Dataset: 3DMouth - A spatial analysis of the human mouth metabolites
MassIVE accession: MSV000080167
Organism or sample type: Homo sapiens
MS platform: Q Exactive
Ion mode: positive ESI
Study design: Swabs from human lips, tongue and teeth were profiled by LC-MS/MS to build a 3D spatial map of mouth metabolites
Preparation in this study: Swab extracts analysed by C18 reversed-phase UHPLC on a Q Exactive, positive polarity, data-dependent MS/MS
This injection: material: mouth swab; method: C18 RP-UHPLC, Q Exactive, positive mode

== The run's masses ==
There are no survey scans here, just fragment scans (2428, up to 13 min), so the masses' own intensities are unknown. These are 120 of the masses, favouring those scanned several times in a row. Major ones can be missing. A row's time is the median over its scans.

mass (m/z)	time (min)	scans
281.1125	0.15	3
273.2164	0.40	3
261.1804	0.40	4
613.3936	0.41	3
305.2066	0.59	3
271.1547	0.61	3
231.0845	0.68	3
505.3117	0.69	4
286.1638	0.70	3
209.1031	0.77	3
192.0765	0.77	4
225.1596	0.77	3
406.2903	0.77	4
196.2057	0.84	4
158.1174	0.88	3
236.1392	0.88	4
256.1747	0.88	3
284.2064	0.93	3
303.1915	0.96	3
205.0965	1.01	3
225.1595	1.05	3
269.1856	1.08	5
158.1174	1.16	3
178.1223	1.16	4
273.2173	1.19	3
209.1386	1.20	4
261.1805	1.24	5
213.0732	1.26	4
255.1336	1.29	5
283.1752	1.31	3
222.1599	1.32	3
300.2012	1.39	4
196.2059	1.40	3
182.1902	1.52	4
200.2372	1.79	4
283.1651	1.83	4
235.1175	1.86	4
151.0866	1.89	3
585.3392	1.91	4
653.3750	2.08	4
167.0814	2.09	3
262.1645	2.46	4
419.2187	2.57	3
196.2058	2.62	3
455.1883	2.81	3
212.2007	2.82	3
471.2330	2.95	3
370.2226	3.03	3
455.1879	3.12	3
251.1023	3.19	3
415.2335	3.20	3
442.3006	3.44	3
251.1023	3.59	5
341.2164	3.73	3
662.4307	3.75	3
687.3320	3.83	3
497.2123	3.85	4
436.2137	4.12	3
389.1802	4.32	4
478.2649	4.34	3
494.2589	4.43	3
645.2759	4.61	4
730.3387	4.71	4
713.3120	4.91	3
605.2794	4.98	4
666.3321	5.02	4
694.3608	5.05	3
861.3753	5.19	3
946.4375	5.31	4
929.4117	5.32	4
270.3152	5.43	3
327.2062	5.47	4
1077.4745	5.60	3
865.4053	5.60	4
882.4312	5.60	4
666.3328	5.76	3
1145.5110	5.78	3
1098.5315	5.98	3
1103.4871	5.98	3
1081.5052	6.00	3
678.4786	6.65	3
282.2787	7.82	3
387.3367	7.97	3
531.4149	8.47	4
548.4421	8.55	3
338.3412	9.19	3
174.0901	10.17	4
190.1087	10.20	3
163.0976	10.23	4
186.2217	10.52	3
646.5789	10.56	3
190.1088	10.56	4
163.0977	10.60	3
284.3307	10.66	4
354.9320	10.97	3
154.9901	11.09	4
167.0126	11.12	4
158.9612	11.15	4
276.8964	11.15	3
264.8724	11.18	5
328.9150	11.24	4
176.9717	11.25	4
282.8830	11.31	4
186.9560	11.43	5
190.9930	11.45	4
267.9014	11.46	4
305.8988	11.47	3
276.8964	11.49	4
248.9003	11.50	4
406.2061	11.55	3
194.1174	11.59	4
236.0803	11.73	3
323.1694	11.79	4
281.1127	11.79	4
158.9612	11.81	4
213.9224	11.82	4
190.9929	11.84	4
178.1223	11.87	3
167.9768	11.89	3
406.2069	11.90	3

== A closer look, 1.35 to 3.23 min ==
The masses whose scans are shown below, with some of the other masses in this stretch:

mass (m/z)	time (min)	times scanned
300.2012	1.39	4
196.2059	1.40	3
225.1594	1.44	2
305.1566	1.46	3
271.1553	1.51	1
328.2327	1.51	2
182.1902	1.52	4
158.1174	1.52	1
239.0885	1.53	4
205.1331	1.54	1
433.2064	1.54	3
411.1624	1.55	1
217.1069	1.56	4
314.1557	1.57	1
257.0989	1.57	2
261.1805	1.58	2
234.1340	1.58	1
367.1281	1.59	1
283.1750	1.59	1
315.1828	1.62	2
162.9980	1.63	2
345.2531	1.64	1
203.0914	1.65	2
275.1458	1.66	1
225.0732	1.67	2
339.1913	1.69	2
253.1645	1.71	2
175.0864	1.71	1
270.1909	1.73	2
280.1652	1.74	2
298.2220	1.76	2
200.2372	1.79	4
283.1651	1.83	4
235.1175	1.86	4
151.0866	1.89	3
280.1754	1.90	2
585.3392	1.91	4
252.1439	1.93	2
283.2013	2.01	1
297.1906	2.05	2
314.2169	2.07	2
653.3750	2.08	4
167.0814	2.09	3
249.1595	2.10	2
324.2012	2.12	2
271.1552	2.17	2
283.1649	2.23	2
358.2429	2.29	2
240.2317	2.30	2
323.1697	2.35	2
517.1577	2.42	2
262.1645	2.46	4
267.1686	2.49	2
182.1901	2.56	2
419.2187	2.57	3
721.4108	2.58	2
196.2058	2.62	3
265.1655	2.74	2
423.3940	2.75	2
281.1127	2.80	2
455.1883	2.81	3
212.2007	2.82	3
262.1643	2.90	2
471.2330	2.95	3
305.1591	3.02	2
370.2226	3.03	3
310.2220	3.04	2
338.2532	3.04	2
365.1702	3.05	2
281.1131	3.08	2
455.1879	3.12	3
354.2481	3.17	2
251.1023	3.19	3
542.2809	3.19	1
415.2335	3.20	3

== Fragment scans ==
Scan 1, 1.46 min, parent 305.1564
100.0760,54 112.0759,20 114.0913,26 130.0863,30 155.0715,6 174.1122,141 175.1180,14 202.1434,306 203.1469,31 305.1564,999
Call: Best ion formula, uncertain: C12H26NaO7+. A better scan would help confirm this.

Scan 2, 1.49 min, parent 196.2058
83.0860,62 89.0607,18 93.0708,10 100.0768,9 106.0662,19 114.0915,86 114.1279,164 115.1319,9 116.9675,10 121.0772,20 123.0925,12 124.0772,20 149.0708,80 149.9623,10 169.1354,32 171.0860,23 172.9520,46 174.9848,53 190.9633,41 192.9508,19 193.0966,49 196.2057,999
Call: [M+H]+ of C13H25N; best candidate, uncertain: N,N-Dicyclohexylmethylamine, CN(C1CCCCC1)C1CCCCC1.

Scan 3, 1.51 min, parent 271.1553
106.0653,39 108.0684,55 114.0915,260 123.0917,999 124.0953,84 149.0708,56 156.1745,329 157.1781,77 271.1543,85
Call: Likely formula C15H18N4O ([M+H]+, ion C15H19N4O+).
Ranked candidates for C15H18N4O [M+H]+:
- 0.45 1,3-bis(5-amino-2-methylphenyl)urea, Cc1ccc(N)cc1NC(=O)Nc1cc(N)ccc1C
- 0.05 1,3-bis(3-amino-4-methylphenyl)urea, Cc1ccc(NC(=O)Nc2ccc(C)c(N)c2)cc1N
- 0.03 1,3-bis(3-amino-2-methylphenyl)urea, Cc1c(N)cccc1NC(=O)Nc1cccc(N)c1C
- 0.47 something else
Peak assignments:
- 114.0915 C6H12NO+
- 123.0917 C7H11N2+
- 149.0708 C8H9N2O+
- 271.1543 precursor

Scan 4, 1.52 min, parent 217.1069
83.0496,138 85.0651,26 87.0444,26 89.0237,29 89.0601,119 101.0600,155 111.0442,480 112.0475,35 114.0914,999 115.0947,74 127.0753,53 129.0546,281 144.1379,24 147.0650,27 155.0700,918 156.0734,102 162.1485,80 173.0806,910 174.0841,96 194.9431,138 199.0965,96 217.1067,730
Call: Best ion formula, uncertain: C10H17O5+. Class: Carboxylic acids and derivatives.
Peak assignments:
- 83.0496 C5H7O+
- 89.0601 C4H9O2+
- 101.0600 C5H9O2+
- 111.0442 C6H7O2+
- 127.0753 C7H11O2+
- 129.0546 C6H9O3+
- 173.0806 C8H13O4+
- 199.0965 C10H15O4+
- 217.1067 precursor

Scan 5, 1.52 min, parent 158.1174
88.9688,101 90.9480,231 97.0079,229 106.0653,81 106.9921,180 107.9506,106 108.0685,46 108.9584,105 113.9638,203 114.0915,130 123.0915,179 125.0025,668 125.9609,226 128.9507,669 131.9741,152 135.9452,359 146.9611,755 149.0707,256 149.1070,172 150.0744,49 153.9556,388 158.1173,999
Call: Best ion formula, uncertain: C8H16NO2+. The call may need more than this one scan. Some main peaks are unassigned, so the spectrum may be mixed.

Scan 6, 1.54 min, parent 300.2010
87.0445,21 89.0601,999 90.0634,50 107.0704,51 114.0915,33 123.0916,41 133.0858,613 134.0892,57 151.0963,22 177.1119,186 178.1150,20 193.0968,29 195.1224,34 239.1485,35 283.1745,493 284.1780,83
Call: [M+NH4]+ of C12H26O7: Hexaethylene glycol, OCCOCCOCCOCCOCCOCCO. Class: Organooxygen compounds.
Ranked candidates for C12H26O7 [M+NH4]+:
- 0.94 Hexaethylene glycol, OCCOCCOCCOCCOCCOCCO
- 0.06 something else
Peak assignments:
- 89.0601 C4H9O2+
- 107.0704 C4H11O3+
- 133.0858 C6H13O3+
- 283.1745 C12H27O7+

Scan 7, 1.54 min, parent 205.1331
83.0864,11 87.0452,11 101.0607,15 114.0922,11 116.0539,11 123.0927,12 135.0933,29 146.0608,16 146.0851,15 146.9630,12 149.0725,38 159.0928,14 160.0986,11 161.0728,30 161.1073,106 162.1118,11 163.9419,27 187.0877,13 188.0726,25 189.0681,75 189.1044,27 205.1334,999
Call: Best ion formula, uncertain: C12H17N2O+.

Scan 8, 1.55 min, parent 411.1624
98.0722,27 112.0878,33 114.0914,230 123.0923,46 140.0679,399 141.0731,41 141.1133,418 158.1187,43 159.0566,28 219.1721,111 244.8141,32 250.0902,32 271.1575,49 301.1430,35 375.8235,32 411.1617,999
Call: Likely formula C16H22N6O7 ([M+H]+, ion C16H23N6O7+). A better scan would help confirm this.
Peak assignments:
- 98.0722 C4H8N3+
- 112.0878 C5H10N3+
- 114.0914 C6H12NO+
- 123.0923 C7H11N2+
- 141.1133 C6H13N4+
- 158.1187 C8H16NO2+
- 159.0566 C9H7N2O+
- 271.1575 C15H19N4O+
- 301.1430 C14H17N6O2+
- 411.1617 precursor

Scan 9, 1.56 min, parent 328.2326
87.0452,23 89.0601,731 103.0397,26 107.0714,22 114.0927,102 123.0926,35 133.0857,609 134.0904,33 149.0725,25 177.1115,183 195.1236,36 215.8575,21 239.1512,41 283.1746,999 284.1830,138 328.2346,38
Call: [M+NH4]+ of C14H30O7; best candidate, uncertain: CCOCCOCCOCCOCCOCCOCCO. Class: Organooxygen compounds.
Ranked candidates for C14H30O7 [M+NH4]+:
- 0.62 CCOCCOCCOCCOCCOCCOCCO
- 0.38 something else
Peak assignments:
- 89.0601 C4H9O2+
- 133.0857 C6H13O3+
- 177.1115 C8H17O4+
- 239.1512 C10H23O6+
- 283.1746 C12H27O7+
- 328.2346 precursor

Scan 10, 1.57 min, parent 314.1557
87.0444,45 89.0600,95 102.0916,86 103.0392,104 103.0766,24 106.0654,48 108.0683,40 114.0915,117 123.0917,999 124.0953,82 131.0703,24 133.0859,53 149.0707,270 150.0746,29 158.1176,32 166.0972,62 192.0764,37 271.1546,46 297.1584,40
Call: Low-mass fragments fit 123.0917 C7H11N2+, 103.0392 C4H7O3+, 89.0600 C4H9O2+.

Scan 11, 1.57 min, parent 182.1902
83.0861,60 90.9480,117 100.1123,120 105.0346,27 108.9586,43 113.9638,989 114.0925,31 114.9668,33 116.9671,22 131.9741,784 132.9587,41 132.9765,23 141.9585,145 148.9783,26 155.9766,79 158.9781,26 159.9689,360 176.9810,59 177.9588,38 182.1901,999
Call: The ion is C12H24N+. Some main peaks are unassigned, so the spectrum may be mixed.

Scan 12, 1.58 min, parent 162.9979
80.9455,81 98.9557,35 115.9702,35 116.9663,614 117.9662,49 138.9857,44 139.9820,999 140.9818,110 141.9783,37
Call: Likely inorganic or metal-containing ion.

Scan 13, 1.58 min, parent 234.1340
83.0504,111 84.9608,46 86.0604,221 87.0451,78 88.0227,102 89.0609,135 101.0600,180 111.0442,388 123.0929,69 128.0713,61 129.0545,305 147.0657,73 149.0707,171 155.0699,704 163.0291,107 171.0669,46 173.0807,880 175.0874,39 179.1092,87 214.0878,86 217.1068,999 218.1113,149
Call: The ion is C10H20NO5+. A better scan would help confirm this.
Peak assignments:
- 83.0504 C5H7O+
- 87.0451 C4H7O2+
- 89.0609 C4H9O2+
- 101.0600 C5H9O2+
- 111.0442 C6H7O2+
- 129.0545 C6H9O3+
- 147.0657 C6H11O4+
- 171.0669 C8H11O4+
- 173.0807 C8H13O4+
- 217.1068 C10H17O5+

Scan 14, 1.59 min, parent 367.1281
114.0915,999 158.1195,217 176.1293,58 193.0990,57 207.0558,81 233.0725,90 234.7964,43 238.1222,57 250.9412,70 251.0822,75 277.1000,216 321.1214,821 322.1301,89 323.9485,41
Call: Formula candidates: C18H18F3N2O3+, score 0.15.

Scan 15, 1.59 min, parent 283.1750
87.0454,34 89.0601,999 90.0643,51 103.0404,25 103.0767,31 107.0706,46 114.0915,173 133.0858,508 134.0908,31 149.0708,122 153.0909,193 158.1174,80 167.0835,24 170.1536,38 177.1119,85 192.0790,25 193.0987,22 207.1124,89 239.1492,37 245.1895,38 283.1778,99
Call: The ion is C12H27O7+. Class: Organooxygen compounds.
Peak assignments:
- 89.0601 C4H9O2+
- 107.0706 C4H11O3+
- 133.0858 C6H13O3+
- 153.0909 C9H13O2+
- 177.1119 C8H17O4+
- 283.1778 precursor

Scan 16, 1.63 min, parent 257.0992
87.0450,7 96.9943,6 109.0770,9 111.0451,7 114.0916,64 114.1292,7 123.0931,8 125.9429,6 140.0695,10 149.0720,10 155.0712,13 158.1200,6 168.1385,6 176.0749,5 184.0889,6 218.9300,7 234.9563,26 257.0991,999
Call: The ion is C10H18NaO6+. Another ion of the same compound would help confirm this.

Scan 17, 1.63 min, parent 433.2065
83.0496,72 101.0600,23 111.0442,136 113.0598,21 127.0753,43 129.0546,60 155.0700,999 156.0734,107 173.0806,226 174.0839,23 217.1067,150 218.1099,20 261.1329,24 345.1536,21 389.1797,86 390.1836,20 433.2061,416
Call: [M+H]+ of C20H32O10; best candidate, uncertain: 1,4,7,14,17,20-hexaoxacyclohexacosane-8,13,21,26-tetrone, O=C1CCCCC(=O)OCCOCCOC(=O)CCCCC(=O)OCCOCCO1. Class: Carboxylic acids and derivatives.
Ranked candidates for C20H32O10 [M+H]+:
- 0.67 1,4,7,14,17,20-hexaoxacyclohexacosane-8,13,21,26-tetrone, O=C1CCCCC(=O)OCCOCCOC(=O)CCCCC(=O)OCCOCCO1
- 0.33 something else
Peak assignments:
- 83.0496 C5H7O+
- 111.0442 C6H7O2+
- 127.0753 C7H11O2+
- 129.0546 C6H9O3+
- 173.0806 C8H13O4+
- 217.1067 C10H17O5+
- 389.1797 C18H29O9+
- 433.2061 precursor

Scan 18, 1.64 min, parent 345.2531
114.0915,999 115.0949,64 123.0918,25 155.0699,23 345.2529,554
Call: Best ion formula, uncertain: C21H33N2O2+.
Peak assignments:
- 114.0915 C6H12NO+
- 345.2529 precursor

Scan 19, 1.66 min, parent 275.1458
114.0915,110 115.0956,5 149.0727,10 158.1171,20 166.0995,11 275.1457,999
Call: The ion is C11H24NaO6+. Another ion of the same compound would help confirm this.

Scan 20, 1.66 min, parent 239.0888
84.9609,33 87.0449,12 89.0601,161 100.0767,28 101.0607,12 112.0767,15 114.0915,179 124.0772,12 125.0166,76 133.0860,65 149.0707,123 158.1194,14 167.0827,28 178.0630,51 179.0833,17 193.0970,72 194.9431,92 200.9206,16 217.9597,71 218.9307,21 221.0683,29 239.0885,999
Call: Best ion formula, uncertain: C10H16NaO5+. Another ion of the same compound would help confirm this.

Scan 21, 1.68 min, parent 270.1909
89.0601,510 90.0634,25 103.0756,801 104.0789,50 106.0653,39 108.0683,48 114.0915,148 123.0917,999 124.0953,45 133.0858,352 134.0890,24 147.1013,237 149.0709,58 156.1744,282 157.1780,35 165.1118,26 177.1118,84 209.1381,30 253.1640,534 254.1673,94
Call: The ion is C11H28NO6+. Class: Organooxygen compounds.
Peak assignments:
- 89.0601 C4H9O2+
- 103.0756 C5H11O2+
- 133.0858 C6H13O3+
- 147.1013 C7H15O3+
- 156.1744 C10H22N+
- 177.1118 C8H17O4+
- 253.1640 C11H25O6+

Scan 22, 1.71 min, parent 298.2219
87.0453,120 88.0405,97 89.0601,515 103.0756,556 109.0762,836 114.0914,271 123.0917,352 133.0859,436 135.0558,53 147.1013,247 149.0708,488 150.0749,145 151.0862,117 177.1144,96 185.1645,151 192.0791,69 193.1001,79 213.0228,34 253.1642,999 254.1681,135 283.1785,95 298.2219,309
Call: Best ion formula, uncertain: C13H32NO6+. A better scan would help confirm this.
Peak assignments:
- 87.0453 C4H7O2+
- 89.0601 C4H9O2+
- 103.0756 C5H11O2+
- 133.0859 C6H13O3+
- 147.1013 C7H15O3+
- 253.1642 C11H25O6+
- 298.2219 precursor

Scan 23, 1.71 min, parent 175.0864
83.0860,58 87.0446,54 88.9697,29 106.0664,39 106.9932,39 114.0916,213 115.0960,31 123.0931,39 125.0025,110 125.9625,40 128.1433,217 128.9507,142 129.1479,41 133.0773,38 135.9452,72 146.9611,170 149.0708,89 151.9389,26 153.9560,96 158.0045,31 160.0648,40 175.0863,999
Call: Neutral losses: C2H2O to 133.0773. Low-mass fragments fit 123.0931 C7H11N2+, 106.0664 C7H8N+, 83.0860 C6H11+.

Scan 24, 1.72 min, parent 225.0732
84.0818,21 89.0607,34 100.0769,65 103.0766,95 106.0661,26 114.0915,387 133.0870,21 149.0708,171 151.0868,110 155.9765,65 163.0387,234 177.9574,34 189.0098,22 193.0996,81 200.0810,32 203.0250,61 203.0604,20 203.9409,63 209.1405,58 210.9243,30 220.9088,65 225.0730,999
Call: The ion is C9H14NaO5+. Another ion of the same compound would help confirm this.

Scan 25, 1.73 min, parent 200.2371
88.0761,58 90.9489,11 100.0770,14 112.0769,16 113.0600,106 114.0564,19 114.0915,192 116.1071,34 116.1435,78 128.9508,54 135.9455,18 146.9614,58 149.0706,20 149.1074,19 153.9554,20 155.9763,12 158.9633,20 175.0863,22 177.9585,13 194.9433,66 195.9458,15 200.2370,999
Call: Best ion formula, uncertain: C13H30N+.

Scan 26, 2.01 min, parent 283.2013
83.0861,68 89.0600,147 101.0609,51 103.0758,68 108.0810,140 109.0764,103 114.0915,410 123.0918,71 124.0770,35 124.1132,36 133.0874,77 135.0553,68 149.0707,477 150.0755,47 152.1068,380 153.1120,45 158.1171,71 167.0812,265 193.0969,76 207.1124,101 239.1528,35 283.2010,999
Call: C15H27N2O3+ fits the precursor's mass; [M+H]+ of C15H26N2O3. Structure not assigned.
Peak assignments:
- 83.0861 C6H11+
- 101.0609 C5H9O2+
- 103.0758 C5H11O2+
- 108.0810 C7H10N+
- 109.0764 C6H9N2+
- 114.0915 C6H12NO+
- 123.0918 C7H11N2+
- 124.0770 C7H10NO+
- 124.1132 C8H14N+
- 135.0553 C7H7N2O+
- 149.0707 C8H9N2O+
- 152.1068 C9H14NO+
- 158.1171 C8H16NO2+
- 167.0812 C8H11N2O2+
- 283.2010 precursor

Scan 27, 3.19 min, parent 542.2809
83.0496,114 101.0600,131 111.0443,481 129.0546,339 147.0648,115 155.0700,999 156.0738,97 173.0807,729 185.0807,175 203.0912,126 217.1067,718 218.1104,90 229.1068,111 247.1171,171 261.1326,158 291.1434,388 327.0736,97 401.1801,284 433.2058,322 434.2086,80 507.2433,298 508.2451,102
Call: Likely formula C23H40O13 ([M+NH4]+, ion C23H44NO13+). Class: Glycerolipids.
Peak assignments:
- 83.0496 C5H7O+
- 101.0600 C5H9O2+
- 111.0443 C6H7O2+
- 129.0546 C6H9O3+
- 147.0648 C6H11O4+
- 173.0807 C8H13O4+
- 185.0807 C9H13O4+
- 203.0912 C9H15O5+
- 217.1067 C10H17O5+
- 229.1068 C11H17O5+
- 247.1171 C11H19O6+
- 261.1326 C12H21O6+
- 291.1434 C13H23O7+
- 433.2058 C20H33O10+
- 507.2433 C23H39O12+

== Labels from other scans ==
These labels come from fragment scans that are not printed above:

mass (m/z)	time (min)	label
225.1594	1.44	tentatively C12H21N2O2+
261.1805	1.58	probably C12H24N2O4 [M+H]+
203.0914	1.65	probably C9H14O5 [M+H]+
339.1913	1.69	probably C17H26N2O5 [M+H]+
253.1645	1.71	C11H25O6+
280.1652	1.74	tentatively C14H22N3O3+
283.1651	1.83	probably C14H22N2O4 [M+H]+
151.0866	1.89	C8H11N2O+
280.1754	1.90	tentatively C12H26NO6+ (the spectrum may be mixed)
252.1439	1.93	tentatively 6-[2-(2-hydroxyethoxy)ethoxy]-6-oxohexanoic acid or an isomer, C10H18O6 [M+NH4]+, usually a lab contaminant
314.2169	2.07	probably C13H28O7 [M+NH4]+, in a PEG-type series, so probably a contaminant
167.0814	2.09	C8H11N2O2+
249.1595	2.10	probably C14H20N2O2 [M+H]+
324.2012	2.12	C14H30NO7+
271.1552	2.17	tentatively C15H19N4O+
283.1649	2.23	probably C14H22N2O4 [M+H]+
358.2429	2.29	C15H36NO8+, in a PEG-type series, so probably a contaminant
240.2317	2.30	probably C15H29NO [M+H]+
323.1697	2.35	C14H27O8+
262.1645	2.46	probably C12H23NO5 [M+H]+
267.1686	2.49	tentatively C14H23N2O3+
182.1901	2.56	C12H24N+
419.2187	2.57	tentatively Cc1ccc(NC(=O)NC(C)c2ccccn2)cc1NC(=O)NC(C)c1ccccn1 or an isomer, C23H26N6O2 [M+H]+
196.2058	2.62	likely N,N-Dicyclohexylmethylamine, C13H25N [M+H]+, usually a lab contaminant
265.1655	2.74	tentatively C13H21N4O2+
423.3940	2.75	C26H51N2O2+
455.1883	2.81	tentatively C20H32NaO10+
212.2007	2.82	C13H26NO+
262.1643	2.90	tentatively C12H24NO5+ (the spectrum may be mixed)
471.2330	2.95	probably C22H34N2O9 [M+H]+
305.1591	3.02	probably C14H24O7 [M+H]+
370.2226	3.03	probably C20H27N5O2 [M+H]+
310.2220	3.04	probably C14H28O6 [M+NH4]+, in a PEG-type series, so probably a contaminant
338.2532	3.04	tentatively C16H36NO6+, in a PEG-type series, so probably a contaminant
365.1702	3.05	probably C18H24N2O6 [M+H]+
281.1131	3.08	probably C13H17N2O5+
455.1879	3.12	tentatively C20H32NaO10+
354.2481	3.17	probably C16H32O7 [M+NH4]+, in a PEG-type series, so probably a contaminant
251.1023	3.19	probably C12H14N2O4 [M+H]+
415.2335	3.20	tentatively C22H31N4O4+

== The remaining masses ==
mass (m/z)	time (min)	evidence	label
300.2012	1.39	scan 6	Hexaethylene glycol, C12H26O7 [M+NH4]+, usually a lab contaminant
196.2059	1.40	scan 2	tentatively N,N-Dicyclohexylmethylamine, C13H25N [M+H]+, usually a lab contaminant
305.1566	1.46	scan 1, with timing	probably [M+Na]+ of the molecule that gives 300.2012 (Hexaethylene glycol), usually a lab contaminant
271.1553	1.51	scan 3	probably C15H18N4O [M+H]+
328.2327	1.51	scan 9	tentatively CCOCCOCCOCCOCCOCCOCCO, C14H30O7 [M+NH4]+, usually a lab contaminant
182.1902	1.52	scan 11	probably C12H24N+ (the spectrum may be mixed)
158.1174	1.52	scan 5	tentatively C8H16NO2+ (the spectrum may be mixed)
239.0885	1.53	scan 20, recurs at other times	tentatively C10H16NaO5+ (perhaps background, or a peak's tail)
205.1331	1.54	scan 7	tentatively C12H17N2O+
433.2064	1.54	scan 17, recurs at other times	tentatively 1,4,7,14,17,20-hexaoxacyclohexacosane-8,13,21,26-tetrone, C20H32O10 [M+H]+, usually a lab contaminant (perhaps background, or a peak's tail)
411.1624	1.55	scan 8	probably C16H22N6O7 [M+H]+
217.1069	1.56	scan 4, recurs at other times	tentatively C10H17O5+ (perhaps background, or a peak's tail)
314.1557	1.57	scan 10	not assigned
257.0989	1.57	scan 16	probably C10H18NaO6+
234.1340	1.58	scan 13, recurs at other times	probably C10H20NO5+ (perhaps background, or a peak's tail)
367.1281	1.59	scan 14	not assigned
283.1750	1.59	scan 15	C12H27O7+
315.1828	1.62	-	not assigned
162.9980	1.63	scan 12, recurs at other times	probably an inorganic or metal-containing ion (perhaps background, or a peak's tail)
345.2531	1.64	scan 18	tentatively C21H33N2O2+
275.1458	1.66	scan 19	probably C11H24NaO6+
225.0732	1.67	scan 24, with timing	probably [M+Na]+ of the molecule that gives 203.0914 (C9H14O5)
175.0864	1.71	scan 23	not assigned
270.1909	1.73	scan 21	C11H28NO6+, in a PEG-type series, so probably a contaminant
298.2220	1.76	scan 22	tentatively C13H32NO6+
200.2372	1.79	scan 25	tentatively C13H30N+
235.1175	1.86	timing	probably [M+H]+ of the molecule that gives 252.1439 (C10H18O6), usually a lab contaminant
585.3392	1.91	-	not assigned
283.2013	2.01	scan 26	probably C15H26N2O3 [M+H]+
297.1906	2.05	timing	probably [M+H]+ of the molecule that gives 314.2169 (C13H28O7), in a PEG-type series, so probably a contaminant
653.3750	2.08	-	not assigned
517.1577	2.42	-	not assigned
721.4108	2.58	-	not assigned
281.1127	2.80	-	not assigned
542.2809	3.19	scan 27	probably C23H40O13 [M+NH4]+

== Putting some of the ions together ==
- At 1.39 min, 2 masses probably come from one molecule, Hexaethylene glycol (C12H26O7), usually a lab contaminant: 300.2012 [M+NH4]+ and 305.1566 [M+Na]+.
- At 1.65 min, 2 masses probably come from one molecule, C9H14O5: 203.0914 [M+H]+ and 225.0732 [M+Na]+.
- At 1.93 min, 2 masses probably come from one molecule, tentatively 6-[2-(2-hydroxyethoxy)ethoxy]-6-oxohexanoic acid or an isomer (C10H18O6), usually a lab contaminant: 252.1439 [M+NH4]+ and 235.1175 [M+H]+.
- At 2.07 min, 2 masses probably come from one molecule, C13H28O7, in a PEG-type series, so probably a contaminant: 314.2169 [M+NH4]+ and 297.1906 [M+H]+.